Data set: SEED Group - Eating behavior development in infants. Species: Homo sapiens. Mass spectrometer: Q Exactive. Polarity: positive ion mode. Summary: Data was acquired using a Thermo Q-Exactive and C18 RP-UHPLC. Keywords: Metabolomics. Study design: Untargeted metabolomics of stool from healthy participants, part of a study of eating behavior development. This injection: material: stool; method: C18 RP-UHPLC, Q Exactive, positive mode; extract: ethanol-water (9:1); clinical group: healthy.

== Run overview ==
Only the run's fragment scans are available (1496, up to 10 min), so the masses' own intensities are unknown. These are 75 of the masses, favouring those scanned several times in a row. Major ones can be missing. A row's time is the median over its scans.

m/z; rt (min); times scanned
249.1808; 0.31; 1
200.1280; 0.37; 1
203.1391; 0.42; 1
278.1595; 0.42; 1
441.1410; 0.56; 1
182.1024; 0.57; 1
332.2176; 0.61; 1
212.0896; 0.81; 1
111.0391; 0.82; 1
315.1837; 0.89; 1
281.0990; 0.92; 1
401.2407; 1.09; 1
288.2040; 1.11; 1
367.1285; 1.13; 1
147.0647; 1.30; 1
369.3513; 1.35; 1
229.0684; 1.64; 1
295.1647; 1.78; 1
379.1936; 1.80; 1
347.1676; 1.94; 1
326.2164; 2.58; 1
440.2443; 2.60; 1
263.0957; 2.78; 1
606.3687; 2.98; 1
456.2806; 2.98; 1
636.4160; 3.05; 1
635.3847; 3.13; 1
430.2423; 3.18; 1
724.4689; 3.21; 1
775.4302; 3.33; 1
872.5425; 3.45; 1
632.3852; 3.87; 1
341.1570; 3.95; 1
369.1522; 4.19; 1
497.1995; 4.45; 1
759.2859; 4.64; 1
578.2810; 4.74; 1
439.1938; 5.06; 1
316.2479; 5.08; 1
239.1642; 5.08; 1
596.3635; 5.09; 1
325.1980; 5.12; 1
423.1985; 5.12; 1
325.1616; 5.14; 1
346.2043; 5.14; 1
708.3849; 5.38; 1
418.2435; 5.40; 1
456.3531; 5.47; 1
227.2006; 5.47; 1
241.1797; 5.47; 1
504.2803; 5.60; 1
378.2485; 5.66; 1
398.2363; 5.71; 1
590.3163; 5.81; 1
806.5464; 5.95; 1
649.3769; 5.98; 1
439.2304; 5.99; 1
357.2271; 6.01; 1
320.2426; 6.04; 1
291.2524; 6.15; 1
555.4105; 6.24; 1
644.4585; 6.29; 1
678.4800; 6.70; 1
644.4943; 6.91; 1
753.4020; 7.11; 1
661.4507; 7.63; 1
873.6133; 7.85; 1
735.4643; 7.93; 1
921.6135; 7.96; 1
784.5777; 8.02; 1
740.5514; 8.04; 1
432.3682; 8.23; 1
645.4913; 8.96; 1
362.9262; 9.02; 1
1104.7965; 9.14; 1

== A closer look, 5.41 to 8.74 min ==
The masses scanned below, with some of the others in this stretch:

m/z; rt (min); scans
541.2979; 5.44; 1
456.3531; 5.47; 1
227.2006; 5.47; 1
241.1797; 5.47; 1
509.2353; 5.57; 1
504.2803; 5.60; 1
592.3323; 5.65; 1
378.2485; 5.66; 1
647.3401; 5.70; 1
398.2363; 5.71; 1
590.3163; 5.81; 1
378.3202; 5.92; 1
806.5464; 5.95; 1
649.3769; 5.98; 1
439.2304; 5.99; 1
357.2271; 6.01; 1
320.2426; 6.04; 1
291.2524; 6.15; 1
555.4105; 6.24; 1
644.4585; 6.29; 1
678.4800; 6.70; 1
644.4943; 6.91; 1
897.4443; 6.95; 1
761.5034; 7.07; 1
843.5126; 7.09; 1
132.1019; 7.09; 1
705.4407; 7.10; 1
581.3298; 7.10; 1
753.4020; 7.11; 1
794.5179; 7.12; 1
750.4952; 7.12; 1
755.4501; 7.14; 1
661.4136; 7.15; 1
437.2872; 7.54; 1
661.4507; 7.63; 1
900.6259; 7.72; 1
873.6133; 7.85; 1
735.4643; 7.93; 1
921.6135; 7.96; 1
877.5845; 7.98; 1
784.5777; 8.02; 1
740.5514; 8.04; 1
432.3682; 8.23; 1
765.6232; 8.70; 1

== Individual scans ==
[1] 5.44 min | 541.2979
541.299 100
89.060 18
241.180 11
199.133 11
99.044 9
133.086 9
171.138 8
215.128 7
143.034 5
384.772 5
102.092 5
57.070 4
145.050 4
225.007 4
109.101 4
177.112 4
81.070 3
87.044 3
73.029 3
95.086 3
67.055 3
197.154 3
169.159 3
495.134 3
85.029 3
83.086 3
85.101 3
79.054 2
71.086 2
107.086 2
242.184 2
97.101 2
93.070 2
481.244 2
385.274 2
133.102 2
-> C26H46NaO10+; most likely C26H46O10 as [M+Na]+. No structure assigned. Another ion of the same compound would help confirm this. Confidence 0.83.
Assigned peaks: m/z 541.299 precursor | m/z 385.274 C25H37O3+ | m/z 241.180 C14H25O3+ | m/z 215.128 C11H19O4+ | m/z 199.133 C11H19O3+ | m/z 197.154 C12H21O2+ | m/z 177.112 C8H17O4+ | m/z 171.138 C10H19O2+ | m/z 169.159 C11H21O+ | m/z 145.050 C6H9O4+ | m/z 143.034 C6H7O4+ | m/z 109.101 C8H13+ | m/z 107.086 C8H11+ | m/z 99.044 C5H7O2+ | m/z 97.101 C7H13+ | m/z 95.086 C7H11+ | m/z 93.070 C7H9+ | m/z 89.060 C4H9O2+ | m/z 87.044 C4H7O2+ | m/z 85.101 C6H13+ | m/z 85.029 C4H5O2+ | m/z 83.086 C6H11+ | m/z 81.070 C6H9+ | m/z 79.054 C6H7+ | m/z 73.029 C3H5O2+ | m/z 71.086 C5H11+ | m/z 67.055 C5H7+ | m/z 57.070 C4H9+

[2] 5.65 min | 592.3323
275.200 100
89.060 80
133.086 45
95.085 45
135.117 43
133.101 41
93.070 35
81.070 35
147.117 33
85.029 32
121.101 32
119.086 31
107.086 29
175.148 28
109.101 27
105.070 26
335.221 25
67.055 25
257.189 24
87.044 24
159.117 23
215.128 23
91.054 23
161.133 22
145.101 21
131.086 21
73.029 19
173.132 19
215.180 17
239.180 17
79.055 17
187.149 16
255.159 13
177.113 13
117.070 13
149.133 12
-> Best ion formula, uncertain: C28H50NO12+. Another ion of the same compound would help confirm this. Confidence 0.53.
Assigned peaks: m/z 335.221 C20H31O4+ | m/z 275.200 C18H27O2+ | m/z 257.189 C18H25O+ | m/z 255.159 C14H23O4+ | m/z 239.180 C18H23+ | m/z 215.180 C16H23+ | m/z 215.128 C11H19O4+ | m/z 187.149 C14H19+ | m/z 177.113 C8H17O4+ | m/z 175.148 C13H19+ | m/z 173.132 C13H17+ | m/z 161.133 C12H17+ | m/z 159.117 C12H15+ | m/z 149.133 C11H17+ | m/z 147.117 C11H15+ | m/z 145.101 C11H13+ | m/z 135.117 C10H15+ | m/z 131.086 C10H11+ | m/z 121.101 C9H13+ | m/z 119.086 C9H11+ | m/z 117.070 C9H9+ | m/z 109.101 C8H13+ | m/z 107.086 C8H11+ | m/z 105.070 C8H9+ | m/z 95.085 C7H11+ | m/z 93.070 C7H9+ | m/z 91.054 C7H7+ | m/z 89.060 C4H9O2+ | m/z 87.044 C4H7O2+ | m/z 85.029 C4H5O2+ | m/z 81.070 C6H9+ | m/z 79.055 C6H7+ | m/z 73.029 C3H5O2+ | m/z 67.055 C5H7+

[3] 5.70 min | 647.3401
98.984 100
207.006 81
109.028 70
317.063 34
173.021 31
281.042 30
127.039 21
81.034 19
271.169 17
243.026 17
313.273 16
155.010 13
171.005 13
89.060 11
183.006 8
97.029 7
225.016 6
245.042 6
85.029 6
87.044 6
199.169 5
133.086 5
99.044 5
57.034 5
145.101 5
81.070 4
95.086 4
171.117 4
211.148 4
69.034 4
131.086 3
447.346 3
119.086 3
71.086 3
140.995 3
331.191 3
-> By mass alone: 127.039 C6H7O3+, 109.028 C6H5O2+, 99.044 C5H7O2+, 97.029 C5H5O2+, 89.060 C4H9O2+, 87.044 C4H7O2+, 85.029 C4H5O2+, 81.034 C5H5O+, 57.034 C3H5O+. Formula candidates: C33H52NaO11+ 0.29.

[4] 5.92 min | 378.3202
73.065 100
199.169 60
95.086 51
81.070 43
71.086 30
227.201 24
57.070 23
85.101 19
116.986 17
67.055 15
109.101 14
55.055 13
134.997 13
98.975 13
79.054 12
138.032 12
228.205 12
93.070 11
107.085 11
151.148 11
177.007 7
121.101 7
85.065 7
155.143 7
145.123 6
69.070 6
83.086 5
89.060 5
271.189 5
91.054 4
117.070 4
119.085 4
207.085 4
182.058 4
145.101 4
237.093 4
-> Composition C20H44NO5+; not identified further. A better scan would help confirm this. Confidence 0.92.
Ranked candidates: 1,6,11,16,21-pentaoxacyclopentacosane, C1CCOCCCCOCCCCOCCCCOCCCCOC1 as [M+NH4]+ 40% | 4-[4-[4-[4-(4-aminobutoxy)butoxy]butoxy]butoxy]butan-1-ol, NCCCCOCCCCOCCCCOCCCCOCCCCO as [M+H]+ 5% | something else 55%
Assigned peaks: m/z 199.169 C12H23O2+ | m/z 155.143 C10H19O+ | m/z 151.148 C11H19+ | m/z 145.123 C8H17O2+ | m/z 121.101 C9H13+ | m/z 119.085 C9H11+ | m/z 117.070 C9H9+ | m/z 109.101 C8H13+ | m/z 107.085 C8H11+ | m/z 95.086 C7H11+ | m/z 93.070 C7H9+ | m/z 91.054 C7H7+ | m/z 85.101 C6H13+ | m/z 85.065 C5H9O+ | m/z 83.086 C6H11+ | m/z 81.070 C6H9+ | m/z 79.054 C6H7+ | m/z 73.065 C4H9O+ | m/z 71.086 C5H11+ | m/z 69.070 C5H9+ | m/z 67.055 C5H7+ | m/z 57.070 C4H9+ | m/z 55.055 C4H7+

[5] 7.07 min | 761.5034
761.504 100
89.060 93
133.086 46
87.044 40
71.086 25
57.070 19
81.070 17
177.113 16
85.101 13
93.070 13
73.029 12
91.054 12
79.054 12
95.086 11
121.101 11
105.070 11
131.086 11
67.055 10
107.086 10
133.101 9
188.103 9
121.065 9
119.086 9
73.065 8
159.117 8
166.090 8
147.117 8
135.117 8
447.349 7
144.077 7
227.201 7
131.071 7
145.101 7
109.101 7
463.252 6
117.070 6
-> By mass alone: 159.117 C12H15+, 147.117 C11H15+, 145.101 C11H13+, 135.117 C10H15+, 131.086 C10H11+, 131.071 C6H11O3+, 121.101 C9H13+, 121.065 C8H9O+, 119.086 C9H11+, 117.070 C9H9+, 109.101 C8H13+, 107.086 C8H11+, 105.070 C8H9+, 95.086 C7H11+, 93.070 C7H9+, 91.054 C7H7+, 89.060 C4H9O2+, 87.044 C4H7O2+, 85.101 C6H13+, 81.070 C6H9+, 79.054 C6H7+, 73.065 C4H9O+, 73.029 C3H5O2+, 71.086 C5H11+, 67.055 C5H7+, 57.070 C4H9+.

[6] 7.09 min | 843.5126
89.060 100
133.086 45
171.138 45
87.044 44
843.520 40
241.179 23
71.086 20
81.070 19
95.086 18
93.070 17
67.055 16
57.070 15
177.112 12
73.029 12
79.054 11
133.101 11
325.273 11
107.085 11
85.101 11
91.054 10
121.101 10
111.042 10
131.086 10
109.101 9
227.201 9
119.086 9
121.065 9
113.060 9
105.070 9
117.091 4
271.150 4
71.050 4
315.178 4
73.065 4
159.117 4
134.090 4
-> By mass alone: 171.138 C10H19O2+, 131.086 C10H11+, 121.101 C9H13+, 121.065 C8H9O+, 119.086 C9H11+, 113.060 C6H9O2+, 109.101 C8H13+, 107.085 C8H11+, 105.070 C8H9+, 95.086 C7H11+, 93.070 C7H9+, 91.054 C7H7+, 89.060 C4H9O2+, 87.044 C4H7O2+, 85.101 C6H13+, 81.070 C6H9+, 79.054 C6H7+, 73.029 C3H5O2+, 71.086 C5H11+, 67.055 C5H7+, 57.070 C4H9+.

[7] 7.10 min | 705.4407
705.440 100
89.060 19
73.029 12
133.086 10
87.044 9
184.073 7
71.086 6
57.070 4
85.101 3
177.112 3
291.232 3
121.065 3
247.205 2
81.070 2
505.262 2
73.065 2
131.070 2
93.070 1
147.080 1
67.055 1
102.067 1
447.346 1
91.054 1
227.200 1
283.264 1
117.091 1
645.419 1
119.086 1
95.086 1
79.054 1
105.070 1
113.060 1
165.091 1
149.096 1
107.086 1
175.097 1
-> Formula candidates: C36H65O13+ 0.53. Top candidate: [M+H]+ of C36H64O13. Assuming C36H65O13+: assigned ions: 645.419 C34H61O11+, 447.346 C28H47O4+, 291.232 C19H31O2+, 283.264 C18H35O2+, 247.205 C17H27O+, 227.200 C14H27O2+, 177.112 C8H17O4+, 175.097 C8H15O4+, 165.091 C10H13O2+, 149.096 C10H13O+, 147.080 C10H11O+, 131.070 C6H11O3+, 121.065 C8H9O+, 119.086 C9H11+, 117.091 C6H13O2+, 113.060 C6H9O2+, 107.086 C8H11+, 105.070 C8H9+, 95.086 C7H11+, 93.070 C7H9+, 91.054 C7H7+, 89.060 C4H9O2+, 87.044 C4H7O2+, 85.101 C6H13+, 81.070 C6H9+, 79.054 C6H7+, 73.065 C4H9O+, 73.029 C3H5O2+, 71.086 C5H11+, 67.055 C5H7+, 57.070 C4H9+.

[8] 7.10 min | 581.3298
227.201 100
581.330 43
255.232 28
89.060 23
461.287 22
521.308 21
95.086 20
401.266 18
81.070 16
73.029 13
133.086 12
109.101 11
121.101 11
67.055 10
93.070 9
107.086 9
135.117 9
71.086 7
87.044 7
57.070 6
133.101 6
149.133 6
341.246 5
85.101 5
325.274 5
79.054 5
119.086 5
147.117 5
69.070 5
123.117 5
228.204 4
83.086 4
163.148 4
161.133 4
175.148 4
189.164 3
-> Best ion formula, uncertain: C29H50NaO10+. Another ion of the same compound would help confirm this. Confidence 0.76.
Assigned peaks: m/z 581.330 precursor | m/z 521.308 C27H46NaO8+ loss of C2H4O2 | m/z 461.287 C25H42NaO6+ | m/z 401.266 C23H38NaO4+ | m/z 341.246 C21H34NaO2+ | m/z 325.274 C20H37O3+ | m/z 255.232 C16H31O2+ | m/z 227.201 C14H27O2+ | m/z 149.133 C11H17+ | m/z 147.117 C11H15+ | m/z 135.117 C10H15+ | m/z 123.117 C9H15+ | m/z 121.101 C9H13+ | m/z 119.086 C9H11+ | m/z 109.101 C8H13+ | m/z 107.086 C8H11+ | m/z 95.086 C7H11+ | m/z 93.070 C7H9+ | m/z 89.060 C4H9O2+ | m/z 87.044 C4H7O2+ | m/z 85.101 C6H13+ | m/z 83.086 C6H11+ | m/z 81.070 C6H9+ | m/z 79.054 C6H7+ | m/z 73.029 C3H5O2+ | m/z 71.086 C5H11+ | m/z 69.070 C5H9+ | m/z 67.055 C5H7+ | m/z 57.070 C4H9+

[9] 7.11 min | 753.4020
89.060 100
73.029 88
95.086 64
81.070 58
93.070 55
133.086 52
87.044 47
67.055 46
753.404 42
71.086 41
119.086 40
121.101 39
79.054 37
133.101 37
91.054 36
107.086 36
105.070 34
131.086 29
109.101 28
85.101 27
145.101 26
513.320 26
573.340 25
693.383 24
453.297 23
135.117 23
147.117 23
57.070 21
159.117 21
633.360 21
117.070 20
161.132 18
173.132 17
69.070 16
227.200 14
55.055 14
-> Precursor loses C2H4O2 to 693.383, C6H12O6 to 573.340. By mass alone: 173.132 C13H17+, 161.132 C12H17+, 159.117 C12H15+, 147.117 C11H15+, 145.101 C11H13+, 135.117 C10H15+, 131.086 C10H11+, 121.101 C9H13+, 119.086 C9H11+, 117.070 C9H9+, 109.101 C8H13+, 107.086 C8H11+, 105.070 C8H9+, 95.086 C7H11+, 93.070 C7H9+, 91.054 C7H7+, 89.060 C4H9O2+, 87.044 C4H7O2+, 85.101 C6H13+, 81.070 C6H9+, 79.054 C6H7+, 73.029 C3H5O2+, 71.086 C5H11+, 69.070 C5H9+, 67.055 C5H7+, 57.070 C4H9+, 55.055 C4H7+. Formula candidates: C34H61N2O16+ 0.20; C37H62NaO14+ 0.09.

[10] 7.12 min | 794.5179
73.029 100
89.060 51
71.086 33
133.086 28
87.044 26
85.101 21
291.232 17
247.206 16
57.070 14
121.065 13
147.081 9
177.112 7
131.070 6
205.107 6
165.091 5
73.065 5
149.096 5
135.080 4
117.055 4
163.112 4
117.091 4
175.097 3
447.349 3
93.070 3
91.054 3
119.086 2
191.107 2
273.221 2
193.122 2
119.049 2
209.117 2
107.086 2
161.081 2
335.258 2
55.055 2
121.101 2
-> By mass alone: 165.091 C10H13O2+, 149.096 C10H13O+, 131.070 C6H11O3+, 121.065 C8H9O+, 89.060 C4H9O2+, 87.044 C4H7O2+, 85.101 C6H13+, 73.065 C4H9O+, 73.029 C3H5O2+, 71.086 C5H11+, 57.070 C4H9+.

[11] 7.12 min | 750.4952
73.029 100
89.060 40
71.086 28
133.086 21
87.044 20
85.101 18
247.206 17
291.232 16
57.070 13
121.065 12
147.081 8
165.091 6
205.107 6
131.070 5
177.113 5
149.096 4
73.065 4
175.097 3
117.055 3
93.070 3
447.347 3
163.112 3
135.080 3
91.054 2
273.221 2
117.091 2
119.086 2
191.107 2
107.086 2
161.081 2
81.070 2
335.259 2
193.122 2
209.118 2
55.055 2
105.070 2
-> By mass alone: 165.091 C10H13O2+, 131.070 C6H11O3+, 121.065 C8H9O+, 89.060 C4H9O2+, 87.044 C4H7O2+, 85.101 C6H13+, 73.029 C3H5O2+, 71.086 C5H11+, 57.070 C4H9+.

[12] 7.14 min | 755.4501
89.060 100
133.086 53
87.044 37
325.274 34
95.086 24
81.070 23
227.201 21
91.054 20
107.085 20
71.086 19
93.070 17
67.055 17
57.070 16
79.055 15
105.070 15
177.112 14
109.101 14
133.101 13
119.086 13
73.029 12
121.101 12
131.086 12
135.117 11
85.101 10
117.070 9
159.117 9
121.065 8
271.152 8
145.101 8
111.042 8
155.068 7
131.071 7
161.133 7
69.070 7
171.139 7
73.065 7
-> By mass alone: 171.139 C10H19O2+, 161.133 C12H17+, 159.117 C12H15+, 145.101 C11H13+, 135.117 C10H15+, 131.086 C10H11+, 131.071 C6H11O3+, 121.101 C9H13+, 121.065 C8H9O+, 119.086 C9H11+, 117.070 C9H9+, 109.101 C8H13+, 107.085 C8H11+, 105.070 C8H9+, 95.086 C7H11+, 93.070 C7H9+, 91.054 C7H7+, 89.060 C4H9O2+, 87.044 C4H7O2+, 85.101 C6H13+, 81.070 C6H9+, 79.055 C6H7+, 73.065 C4H9O+, 73.029 C3H5O2+, 71.086 C5H11+, 69.070 C5H9+, 67.055 C5H7+, 57.070 C4H9+.

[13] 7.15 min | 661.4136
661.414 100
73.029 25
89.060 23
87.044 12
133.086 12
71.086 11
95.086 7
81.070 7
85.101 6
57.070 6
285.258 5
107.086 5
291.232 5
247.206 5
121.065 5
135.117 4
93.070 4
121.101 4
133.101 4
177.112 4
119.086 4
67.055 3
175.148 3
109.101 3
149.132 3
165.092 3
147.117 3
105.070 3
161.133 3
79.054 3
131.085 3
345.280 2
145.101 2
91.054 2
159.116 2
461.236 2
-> [M+Na]+ of C32H62O12; a weak lead is CCCCCCCCCCCC(=O)OCCOCCOCCOCCOCCOCCOCCOCCOCCOC(C)=O or something close to it. Another ion of the same compound would help confirm this. Confidence 0.61.
Assigned peaks: m/z 661.414 precursor | m/z 461.236 C20H38NaO10+ | m/z 345.280 C23H37O2+ | m/z 291.232 C19H31O2+ | m/z 285.258 C21H33+ | m/z 247.206 C17H27O+ | m/z 177.112 C8H17O4+ | m/z 175.148 C13H19+ | m/z 165.092 C10H13O2+ | m/z 161.133 C12H17+ | m/z 159.116 C12H15+ | m/z 149.132 C11H17+ | m/z 147.117 C11H15+ | m/z 145.101 C11H13+ | m/z 135.117 C10H15+ | m/z 131.085 C10H11+ | m/z 121.101 C9H13+ | m/z 121.065 C8H9O+ | m/z 119.086 C9H11+ | m/z 109.101 C8H13+ | m/z 107.086 C8H11+ | m/z 105.070 C8H9+ | m/z 95.086 C7H11+ | m/z 93.070 C7H9+ | m/z 91.054 C7H7+ | m/z 89.060 C4H9O2+ | m/z 87.044 C4H7O2+ | m/z 85.101 C6H13+ | m/z 81.070 C6H9+ | m/z 79.054 C6H7+ | m/z 73.029 C3H5O2+ | m/z 71.086 C5H11+ | m/z 67.055 C5H7+ | m/z 57.070 C4H9+

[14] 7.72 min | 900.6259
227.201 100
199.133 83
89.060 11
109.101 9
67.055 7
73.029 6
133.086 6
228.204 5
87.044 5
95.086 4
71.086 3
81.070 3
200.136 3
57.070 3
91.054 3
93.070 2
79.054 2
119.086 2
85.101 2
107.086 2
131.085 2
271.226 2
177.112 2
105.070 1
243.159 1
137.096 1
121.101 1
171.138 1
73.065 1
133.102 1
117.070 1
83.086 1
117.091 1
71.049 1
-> Best ion formula, uncertain: C45H90NO16+. A better scan would help confirm this. Confidence 0.68.
Ranked candidates for C45H86O16 [M+NH4]+: CCCCCCCCCCCCCC(=O)OCCOCCOCCOCCOCCOCCOCCOCCOCCOCCOCCOC(=O)CCCCCCCC(=O)O (in silico) 11% | something else 89%
Assigned peaks: m/z 227.201 C14H27O2+ | m/z 199.133 C11H19O3+ | m/z 109.101 C8H13+ | m/z 89.060 C4H9O2+ | m/z 87.044 C4H7O2+ | m/z 73.029 C3H5O2+ | m/z 67.055 C5H7+

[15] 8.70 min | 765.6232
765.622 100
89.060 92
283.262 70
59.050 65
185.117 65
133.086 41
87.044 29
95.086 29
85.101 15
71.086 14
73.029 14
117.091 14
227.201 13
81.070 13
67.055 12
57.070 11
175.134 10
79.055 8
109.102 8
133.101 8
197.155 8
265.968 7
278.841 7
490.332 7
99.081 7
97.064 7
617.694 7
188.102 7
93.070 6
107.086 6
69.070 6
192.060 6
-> By mass alone: 117.091 C6H13O2+, 109.102 C8H13+, 107.086 C8H11+, 99.081 C6H11O+, 95.086 C7H11+, 93.070 C7H9+, 89.060 C4H9O2+, 87.044 C4H7O2+, 85.101 C6H13+, 81.070 C6H9+, 79.055 C6H7+, 73.029 C3H5O2+, 71.086 C5H11+, 69.070 C5H9+, 67.055 C5H7+, 59.050 C3H7O+, 57.070 C4H9+.

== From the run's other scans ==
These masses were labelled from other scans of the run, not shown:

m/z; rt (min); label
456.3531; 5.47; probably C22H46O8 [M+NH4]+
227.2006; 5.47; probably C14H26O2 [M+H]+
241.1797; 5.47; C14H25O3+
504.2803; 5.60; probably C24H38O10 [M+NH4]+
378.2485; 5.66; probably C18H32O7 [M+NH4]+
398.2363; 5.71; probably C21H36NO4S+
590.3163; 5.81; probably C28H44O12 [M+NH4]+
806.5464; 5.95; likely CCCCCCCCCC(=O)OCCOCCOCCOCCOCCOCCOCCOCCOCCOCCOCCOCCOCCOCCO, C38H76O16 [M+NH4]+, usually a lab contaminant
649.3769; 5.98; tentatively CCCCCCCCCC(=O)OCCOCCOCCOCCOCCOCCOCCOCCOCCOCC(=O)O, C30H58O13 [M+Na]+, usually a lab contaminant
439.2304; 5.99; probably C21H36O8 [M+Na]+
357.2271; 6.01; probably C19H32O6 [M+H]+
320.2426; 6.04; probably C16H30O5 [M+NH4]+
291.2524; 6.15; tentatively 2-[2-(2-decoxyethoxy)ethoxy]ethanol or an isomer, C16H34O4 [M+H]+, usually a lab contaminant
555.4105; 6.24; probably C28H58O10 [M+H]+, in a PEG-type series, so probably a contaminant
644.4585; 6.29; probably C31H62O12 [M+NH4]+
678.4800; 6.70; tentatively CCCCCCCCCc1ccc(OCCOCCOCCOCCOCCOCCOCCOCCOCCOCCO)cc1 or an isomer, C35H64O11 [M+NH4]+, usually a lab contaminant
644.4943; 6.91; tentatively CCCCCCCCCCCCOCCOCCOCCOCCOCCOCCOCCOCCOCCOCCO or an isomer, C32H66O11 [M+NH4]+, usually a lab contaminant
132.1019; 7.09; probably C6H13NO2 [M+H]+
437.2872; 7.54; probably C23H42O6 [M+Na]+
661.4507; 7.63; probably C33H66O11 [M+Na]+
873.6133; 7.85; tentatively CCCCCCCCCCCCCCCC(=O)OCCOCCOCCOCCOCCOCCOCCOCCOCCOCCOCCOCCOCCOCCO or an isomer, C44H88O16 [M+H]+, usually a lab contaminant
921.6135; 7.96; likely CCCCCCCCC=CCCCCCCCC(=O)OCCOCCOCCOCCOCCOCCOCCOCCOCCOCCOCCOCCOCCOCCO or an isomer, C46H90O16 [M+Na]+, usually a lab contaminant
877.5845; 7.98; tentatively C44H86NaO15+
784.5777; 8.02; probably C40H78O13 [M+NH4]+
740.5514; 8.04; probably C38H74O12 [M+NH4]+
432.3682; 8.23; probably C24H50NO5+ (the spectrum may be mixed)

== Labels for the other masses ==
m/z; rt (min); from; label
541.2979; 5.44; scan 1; probably C26H46O10 [M+Na]+
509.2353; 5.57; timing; probably [M+Na]+ of the molecule that gives 504.2803 (C24H38O10)
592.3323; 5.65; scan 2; tentatively C28H50NO12+
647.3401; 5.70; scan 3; unassigned
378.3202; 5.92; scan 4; probably C20H44NO5+
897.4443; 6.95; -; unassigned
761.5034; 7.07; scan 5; unassigned
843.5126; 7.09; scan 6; unassigned
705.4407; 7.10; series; likely a PEG-type polymer or detergent, in a series with steps of C2H4O
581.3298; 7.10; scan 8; tentatively C29H50NaO10+
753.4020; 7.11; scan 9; unassigned
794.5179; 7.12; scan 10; unassigned
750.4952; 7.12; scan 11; unassigned
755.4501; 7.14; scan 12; unassigned
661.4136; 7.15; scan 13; tentatively CCCCCCCCCCCC(=O)OCCOCCOCCOCCOCCOCCOCCOCCOCCOC(C)=O or an isomer, C32H62O12 [M+Na]+, usually a lab contaminant
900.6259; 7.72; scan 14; tentatively C45H90NO16+
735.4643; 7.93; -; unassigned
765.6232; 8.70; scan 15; unassigned

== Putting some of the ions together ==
- At 5.60 min, 2 masses probably come from one molecule, C24H38O10: 504.2803 [M+NH4]+ and 509.2353 [M+Na]+.